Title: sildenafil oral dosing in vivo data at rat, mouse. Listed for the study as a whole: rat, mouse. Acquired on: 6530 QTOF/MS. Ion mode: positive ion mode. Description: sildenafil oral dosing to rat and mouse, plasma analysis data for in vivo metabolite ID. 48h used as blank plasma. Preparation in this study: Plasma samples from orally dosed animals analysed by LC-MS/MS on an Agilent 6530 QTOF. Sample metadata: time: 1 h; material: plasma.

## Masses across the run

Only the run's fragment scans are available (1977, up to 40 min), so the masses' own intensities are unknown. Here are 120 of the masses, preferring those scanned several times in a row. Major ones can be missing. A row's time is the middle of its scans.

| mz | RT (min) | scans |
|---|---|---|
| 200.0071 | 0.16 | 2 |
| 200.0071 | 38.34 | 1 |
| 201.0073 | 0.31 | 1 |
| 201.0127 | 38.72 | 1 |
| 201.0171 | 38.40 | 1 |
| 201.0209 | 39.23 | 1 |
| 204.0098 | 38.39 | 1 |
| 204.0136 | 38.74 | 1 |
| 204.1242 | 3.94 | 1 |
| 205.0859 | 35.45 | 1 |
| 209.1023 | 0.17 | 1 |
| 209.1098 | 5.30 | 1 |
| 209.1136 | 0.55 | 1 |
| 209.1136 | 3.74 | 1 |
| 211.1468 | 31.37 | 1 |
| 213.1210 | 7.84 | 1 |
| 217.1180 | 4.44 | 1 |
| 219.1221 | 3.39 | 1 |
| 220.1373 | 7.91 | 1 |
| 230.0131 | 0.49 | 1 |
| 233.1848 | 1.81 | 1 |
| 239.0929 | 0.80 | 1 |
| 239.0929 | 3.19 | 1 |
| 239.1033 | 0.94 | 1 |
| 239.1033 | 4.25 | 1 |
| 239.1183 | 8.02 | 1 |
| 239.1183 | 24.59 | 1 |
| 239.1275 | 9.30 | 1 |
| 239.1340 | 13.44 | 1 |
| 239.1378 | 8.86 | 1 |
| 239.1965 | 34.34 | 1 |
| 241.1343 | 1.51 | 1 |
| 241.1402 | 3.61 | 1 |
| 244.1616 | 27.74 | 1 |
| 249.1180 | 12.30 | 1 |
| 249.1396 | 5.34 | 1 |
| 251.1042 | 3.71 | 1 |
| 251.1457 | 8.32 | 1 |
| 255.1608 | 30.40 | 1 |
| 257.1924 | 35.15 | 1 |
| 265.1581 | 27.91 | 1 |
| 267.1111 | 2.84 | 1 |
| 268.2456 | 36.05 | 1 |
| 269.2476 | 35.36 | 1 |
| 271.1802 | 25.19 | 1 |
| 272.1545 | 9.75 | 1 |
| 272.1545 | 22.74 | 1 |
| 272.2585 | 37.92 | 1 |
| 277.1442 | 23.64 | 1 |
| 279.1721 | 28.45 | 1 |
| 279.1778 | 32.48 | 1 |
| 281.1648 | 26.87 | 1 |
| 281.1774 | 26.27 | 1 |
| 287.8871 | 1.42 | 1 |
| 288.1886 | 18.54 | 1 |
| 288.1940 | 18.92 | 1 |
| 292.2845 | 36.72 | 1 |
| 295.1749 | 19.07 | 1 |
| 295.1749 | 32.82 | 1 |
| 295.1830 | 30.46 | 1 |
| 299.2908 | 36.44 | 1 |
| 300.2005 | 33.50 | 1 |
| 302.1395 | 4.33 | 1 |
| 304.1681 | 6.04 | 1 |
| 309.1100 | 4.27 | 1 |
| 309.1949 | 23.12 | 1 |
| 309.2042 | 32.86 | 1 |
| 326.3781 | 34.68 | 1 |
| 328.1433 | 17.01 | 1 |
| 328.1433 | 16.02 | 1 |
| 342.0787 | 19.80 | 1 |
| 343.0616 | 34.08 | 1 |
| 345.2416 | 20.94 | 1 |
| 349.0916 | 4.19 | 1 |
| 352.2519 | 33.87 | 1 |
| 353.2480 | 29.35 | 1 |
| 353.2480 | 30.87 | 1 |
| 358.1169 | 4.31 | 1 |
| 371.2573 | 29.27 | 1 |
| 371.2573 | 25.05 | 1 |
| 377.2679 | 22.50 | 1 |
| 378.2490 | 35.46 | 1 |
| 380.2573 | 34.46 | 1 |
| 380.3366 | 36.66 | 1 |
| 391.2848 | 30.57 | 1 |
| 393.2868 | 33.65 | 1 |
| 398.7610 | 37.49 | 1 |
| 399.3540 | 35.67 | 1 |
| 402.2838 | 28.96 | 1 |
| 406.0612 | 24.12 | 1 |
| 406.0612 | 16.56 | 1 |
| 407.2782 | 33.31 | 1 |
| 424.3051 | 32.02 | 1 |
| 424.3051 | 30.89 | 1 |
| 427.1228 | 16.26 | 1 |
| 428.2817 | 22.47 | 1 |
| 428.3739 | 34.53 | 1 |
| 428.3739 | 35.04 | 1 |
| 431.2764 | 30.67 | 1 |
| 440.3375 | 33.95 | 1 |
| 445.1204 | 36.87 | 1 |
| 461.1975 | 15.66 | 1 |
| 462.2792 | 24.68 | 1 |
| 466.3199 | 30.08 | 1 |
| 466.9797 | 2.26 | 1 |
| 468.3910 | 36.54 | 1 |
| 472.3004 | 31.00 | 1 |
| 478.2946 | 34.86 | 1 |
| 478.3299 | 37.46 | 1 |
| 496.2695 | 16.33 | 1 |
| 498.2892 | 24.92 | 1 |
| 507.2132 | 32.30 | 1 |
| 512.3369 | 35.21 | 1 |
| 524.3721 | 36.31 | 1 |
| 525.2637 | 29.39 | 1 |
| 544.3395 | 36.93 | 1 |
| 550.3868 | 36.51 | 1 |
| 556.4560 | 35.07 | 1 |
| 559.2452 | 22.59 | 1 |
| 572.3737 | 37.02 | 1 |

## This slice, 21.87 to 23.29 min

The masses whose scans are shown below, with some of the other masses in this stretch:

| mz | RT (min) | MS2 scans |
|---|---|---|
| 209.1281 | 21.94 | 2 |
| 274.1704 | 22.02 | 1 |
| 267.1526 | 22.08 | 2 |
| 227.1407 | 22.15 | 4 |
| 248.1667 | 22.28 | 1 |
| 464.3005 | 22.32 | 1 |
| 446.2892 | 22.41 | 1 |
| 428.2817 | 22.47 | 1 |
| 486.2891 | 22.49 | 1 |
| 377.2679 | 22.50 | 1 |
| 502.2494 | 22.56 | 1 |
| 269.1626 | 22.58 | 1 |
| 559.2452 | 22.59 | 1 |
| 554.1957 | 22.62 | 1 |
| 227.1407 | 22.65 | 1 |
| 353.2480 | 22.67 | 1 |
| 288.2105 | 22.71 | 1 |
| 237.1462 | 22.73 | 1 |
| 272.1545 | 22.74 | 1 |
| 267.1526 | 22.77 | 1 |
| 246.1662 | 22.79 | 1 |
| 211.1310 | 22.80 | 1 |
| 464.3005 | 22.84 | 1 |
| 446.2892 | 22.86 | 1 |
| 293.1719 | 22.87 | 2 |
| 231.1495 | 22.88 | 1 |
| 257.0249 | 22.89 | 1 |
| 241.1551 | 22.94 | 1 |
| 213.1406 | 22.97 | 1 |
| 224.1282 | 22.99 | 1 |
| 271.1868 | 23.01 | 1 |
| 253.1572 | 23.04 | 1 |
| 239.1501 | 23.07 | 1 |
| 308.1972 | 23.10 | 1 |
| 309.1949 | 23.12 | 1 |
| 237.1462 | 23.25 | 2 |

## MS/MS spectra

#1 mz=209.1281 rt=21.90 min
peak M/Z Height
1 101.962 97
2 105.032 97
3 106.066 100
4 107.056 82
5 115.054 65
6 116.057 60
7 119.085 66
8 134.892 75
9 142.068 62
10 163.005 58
Tentative composition C11H17N2O2+. A better scan would help confirm this. Much of the strong signal is not assigned to this ion.

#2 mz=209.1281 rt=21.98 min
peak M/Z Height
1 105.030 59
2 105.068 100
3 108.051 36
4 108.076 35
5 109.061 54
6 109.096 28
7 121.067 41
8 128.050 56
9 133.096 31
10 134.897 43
Tentative composition C11H17N2O2+. A better scan would help confirm this. Much of the strong signal is not assigned to this ion.

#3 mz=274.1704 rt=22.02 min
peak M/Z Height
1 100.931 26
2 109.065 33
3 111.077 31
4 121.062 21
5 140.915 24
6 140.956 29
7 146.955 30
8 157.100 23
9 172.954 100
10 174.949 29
Small ions: 109.065 C7H9O+. Formula: undetermined. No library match.

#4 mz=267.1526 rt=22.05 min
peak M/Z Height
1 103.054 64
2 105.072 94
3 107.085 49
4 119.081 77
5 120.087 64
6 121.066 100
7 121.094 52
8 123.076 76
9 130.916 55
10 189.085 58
Precursor loses C6H10O4 to 121.094. Small ions: 107.085 C8H11+, 103.054 C8H7+. Formula: undetermined. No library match.

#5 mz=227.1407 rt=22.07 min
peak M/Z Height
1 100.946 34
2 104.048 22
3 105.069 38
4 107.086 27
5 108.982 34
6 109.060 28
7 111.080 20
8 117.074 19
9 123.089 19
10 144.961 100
Small ions: 107.086 C8H11+, 105.069 C8H9+. Formula: undetermined. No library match.

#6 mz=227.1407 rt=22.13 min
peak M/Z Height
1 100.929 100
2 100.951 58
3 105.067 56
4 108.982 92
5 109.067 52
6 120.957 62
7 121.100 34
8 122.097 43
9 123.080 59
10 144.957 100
Small ions: 122.097 C8H12N+. Formula: undetermined. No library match.

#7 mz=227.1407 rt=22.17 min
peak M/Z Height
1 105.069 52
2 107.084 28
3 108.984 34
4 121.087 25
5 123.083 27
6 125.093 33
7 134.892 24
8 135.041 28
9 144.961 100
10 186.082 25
Tentative composition C11H19N2O3+. Another ion of the same compound would help confirm this. Much of the strong signal is not assigned to this ion.

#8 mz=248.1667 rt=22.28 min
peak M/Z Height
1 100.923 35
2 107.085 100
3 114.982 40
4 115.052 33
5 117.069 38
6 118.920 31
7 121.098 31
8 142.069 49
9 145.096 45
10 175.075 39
Formula: undetermined. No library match.

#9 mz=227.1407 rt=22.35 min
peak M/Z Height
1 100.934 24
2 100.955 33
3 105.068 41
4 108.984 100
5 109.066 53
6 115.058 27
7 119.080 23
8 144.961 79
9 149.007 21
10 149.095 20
Formula: undetermined. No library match.

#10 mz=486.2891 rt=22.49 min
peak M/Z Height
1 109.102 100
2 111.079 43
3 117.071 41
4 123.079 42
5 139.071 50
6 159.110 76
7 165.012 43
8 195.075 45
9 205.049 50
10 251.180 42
Formula: undetermined. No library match.

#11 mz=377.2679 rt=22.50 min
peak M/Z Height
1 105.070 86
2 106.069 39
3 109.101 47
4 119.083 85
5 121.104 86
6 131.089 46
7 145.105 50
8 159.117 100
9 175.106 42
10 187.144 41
Assigned ions: 159.117 C12H15+, 105.070 C8H9+. Ion formula C23H37O4+; adduct and structure open. Much of the strong signal is not assigned to this ion.

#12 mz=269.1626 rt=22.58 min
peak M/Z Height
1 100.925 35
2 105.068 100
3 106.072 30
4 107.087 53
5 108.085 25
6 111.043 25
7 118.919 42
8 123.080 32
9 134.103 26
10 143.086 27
Small ions: 143.086 C11H11+. Formula: undetermined. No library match.

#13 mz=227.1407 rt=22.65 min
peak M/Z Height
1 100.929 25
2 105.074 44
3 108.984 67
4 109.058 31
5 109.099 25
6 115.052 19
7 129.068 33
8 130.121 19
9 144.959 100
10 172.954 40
Formula: undetermined. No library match.

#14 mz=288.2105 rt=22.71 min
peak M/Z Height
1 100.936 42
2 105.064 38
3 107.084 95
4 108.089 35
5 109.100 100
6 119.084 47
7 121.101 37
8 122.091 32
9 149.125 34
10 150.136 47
Formula: undetermined. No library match.

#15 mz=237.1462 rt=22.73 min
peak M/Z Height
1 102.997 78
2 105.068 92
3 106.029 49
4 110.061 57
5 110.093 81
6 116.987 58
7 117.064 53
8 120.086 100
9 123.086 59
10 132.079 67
Formula: undetermined. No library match.

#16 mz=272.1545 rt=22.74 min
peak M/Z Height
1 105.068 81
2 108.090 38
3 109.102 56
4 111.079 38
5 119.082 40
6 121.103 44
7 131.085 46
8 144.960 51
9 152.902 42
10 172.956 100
Small ions: 109.102 C8H13+. Formula: undetermined. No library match.

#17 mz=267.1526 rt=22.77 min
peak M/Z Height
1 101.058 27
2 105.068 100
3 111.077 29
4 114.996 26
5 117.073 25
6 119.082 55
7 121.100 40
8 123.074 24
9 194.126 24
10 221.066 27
Formula: undetermined. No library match.

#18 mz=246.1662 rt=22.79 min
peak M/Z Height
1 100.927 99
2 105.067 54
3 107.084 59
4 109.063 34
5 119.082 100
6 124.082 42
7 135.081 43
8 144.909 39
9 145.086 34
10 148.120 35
Formula: undetermined. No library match.

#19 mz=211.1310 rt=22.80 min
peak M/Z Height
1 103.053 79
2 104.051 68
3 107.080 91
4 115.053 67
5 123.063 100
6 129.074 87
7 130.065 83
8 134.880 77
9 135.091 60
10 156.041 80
Small ions: 135.091 C8H11N2+. Formula: undetermined. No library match.

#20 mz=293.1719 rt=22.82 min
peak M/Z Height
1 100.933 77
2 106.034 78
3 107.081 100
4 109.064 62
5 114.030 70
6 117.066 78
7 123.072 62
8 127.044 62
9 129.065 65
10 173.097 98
Tentative composition C15H26NaO4+. Another ion of the same compound would help confirm this. Much of the strong signal is not assigned to this ion.

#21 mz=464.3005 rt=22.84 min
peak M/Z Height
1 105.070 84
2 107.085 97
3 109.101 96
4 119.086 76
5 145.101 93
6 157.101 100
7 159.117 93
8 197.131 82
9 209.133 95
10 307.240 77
Tentatively Glyco-delta22-omega-muricholic acid, CC(C=CC(=O)NCC(=O)O)C1CCC2C3C(O)C(O)C4CC(O)CCC4(C)C3CCC12C or a related isomer (C26H41NO6, [M+H]+). Class: Steroids and steroid derivatives.

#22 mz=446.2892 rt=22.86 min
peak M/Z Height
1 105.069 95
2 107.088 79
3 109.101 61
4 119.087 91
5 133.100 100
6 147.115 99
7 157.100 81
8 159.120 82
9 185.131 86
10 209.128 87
Tentative composition C26H40NO5+. A better scan would help confirm this.

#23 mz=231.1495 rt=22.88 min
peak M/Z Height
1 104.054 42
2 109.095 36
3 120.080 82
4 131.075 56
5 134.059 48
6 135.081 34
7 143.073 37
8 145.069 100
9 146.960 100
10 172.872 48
Small ions: 135.081 C9H11O+, 120.080 C8H10N+. Commonly read as 120.080 (phenylalanine immonium), though other structures fit. Formula: undetermined. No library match.

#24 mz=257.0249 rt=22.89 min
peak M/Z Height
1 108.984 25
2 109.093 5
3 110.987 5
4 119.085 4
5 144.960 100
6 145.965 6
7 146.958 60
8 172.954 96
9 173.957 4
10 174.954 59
Likely inorganic or metal-containing ion.

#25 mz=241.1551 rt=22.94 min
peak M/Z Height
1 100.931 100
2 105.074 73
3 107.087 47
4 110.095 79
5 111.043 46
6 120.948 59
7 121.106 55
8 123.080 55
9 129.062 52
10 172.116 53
Tentative composition C12H21N2O3+. Much of the strong signal is not assigned to this ion.

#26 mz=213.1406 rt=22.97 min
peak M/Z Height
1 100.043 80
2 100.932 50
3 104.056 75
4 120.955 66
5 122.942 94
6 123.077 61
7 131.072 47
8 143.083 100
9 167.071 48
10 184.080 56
Formula: undetermined. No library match.

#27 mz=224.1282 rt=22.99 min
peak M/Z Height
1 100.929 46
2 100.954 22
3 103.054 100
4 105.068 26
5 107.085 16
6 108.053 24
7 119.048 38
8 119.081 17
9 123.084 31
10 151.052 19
Assigned product ions: 107.085 C8H11+, 103.054 C8H7+. Ion formula C12H18NO3+; adduct and structure open. Much of the strong signal is not assigned to this ion.

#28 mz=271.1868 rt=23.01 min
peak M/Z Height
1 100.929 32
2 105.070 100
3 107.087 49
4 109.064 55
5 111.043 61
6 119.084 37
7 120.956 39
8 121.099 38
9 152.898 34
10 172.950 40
Small ions: 107.087 C8H11+. Formula: undetermined. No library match.

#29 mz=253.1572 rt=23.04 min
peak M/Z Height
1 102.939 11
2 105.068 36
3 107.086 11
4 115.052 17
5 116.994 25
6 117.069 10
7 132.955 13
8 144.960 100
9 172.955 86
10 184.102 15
Small ions: 107.086 C8H11+. Formula: undetermined. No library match.

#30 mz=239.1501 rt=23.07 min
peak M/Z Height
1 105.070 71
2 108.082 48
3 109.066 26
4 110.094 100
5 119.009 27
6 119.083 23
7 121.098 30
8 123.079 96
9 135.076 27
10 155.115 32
Small ions: 105.070 C8H9+. Formula: undetermined. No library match.

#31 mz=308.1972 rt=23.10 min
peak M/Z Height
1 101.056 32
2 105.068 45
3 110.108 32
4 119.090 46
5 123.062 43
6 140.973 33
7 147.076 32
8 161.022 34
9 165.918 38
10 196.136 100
Small ions: 147.076 C5H11N2O3+. Formula: undetermined. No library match.

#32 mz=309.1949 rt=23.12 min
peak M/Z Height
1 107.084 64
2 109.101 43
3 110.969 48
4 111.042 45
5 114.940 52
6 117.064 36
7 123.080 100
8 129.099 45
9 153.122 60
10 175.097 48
Small ions: 109.101 C8H13+. Formula: undetermined. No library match.

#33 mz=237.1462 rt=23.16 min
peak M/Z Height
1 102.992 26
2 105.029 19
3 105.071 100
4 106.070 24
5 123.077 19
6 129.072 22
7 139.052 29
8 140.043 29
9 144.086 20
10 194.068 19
Tentative composition C12H22NaO3+. Much of the strong signal is not assigned to this ion.

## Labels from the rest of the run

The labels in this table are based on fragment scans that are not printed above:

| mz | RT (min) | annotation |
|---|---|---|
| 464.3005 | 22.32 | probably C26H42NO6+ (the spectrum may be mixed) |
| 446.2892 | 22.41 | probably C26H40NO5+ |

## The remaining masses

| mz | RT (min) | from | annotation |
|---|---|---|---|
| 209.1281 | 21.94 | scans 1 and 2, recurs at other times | tentatively C11H17N2O2+ (the spectrum may be mixed) (perhaps background, or a peak's tail) |
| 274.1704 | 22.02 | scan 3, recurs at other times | unlabelled (perhaps background, or a peak's tail) |
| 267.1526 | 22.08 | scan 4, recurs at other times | unlabelled (perhaps background, or a peak's tail) |
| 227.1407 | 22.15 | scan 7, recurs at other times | tentatively C11H19N2O3+ (the spectrum may be mixed) (perhaps background, or a peak's tail) |
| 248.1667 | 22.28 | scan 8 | unlabelled |
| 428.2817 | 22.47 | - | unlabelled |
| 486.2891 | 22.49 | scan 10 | unlabelled |
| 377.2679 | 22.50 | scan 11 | probably C23H37O4+ (the spectrum may be mixed) |
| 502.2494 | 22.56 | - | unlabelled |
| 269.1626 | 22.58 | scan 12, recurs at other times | unlabelled (perhaps background, or a peak's tail) |
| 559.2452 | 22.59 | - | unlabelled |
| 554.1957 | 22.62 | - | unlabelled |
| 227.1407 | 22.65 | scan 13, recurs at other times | unlabelled (perhaps background, or a peak's tail) |
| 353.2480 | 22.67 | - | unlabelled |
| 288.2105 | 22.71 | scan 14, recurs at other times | unlabelled (perhaps background, or a peak's tail) |
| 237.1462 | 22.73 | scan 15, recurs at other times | unlabelled (perhaps background, or a peak's tail) |
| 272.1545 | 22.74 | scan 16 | unlabelled |
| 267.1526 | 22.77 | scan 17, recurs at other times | unlabelled (perhaps background, or a peak's tail) |
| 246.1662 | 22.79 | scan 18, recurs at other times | unlabelled (perhaps background, or a peak's tail) |
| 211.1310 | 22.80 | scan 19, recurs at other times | unlabelled (perhaps background, or a peak's tail) |
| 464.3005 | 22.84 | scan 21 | tentatively Glyco-delta22-omega-muricholic acid or an isomer, C26H41NO6 [M+H]+ |
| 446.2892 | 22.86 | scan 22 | tentatively C26H40NO5+ |
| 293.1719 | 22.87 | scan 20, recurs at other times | tentatively C15H26NaO4+ (the spectrum may be mixed) (perhaps background, or a peak's tail) |
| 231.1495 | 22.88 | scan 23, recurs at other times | unlabelled (perhaps background, or a peak's tail) |
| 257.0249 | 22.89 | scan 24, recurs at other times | probably an inorganic or metal-containing ion (perhaps background, or a peak's tail) |
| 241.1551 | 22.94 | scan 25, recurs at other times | tentatively C12H21N2O3+ (the spectrum may be mixed) (perhaps background, or a peak's tail) |
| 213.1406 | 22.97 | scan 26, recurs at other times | unlabelled (perhaps background, or a peak's tail) |
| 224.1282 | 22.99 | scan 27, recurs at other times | probably C12H18NO3+ (the spectrum may be mixed) (perhaps background, or a peak's tail) |
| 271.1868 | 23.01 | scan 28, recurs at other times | unlabelled (perhaps background, or a peak's tail) |
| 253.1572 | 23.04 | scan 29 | unlabelled |
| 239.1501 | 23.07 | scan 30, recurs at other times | unlabelled (perhaps background, or a peak's tail) |
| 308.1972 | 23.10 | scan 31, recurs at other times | unlabelled (perhaps background, or a peak's tail) |
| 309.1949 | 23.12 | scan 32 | unlabelled |
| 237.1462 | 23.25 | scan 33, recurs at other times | tentatively C12H22NaO3+ (the spectrum may be mixed) (perhaps background, or a peak's tail) |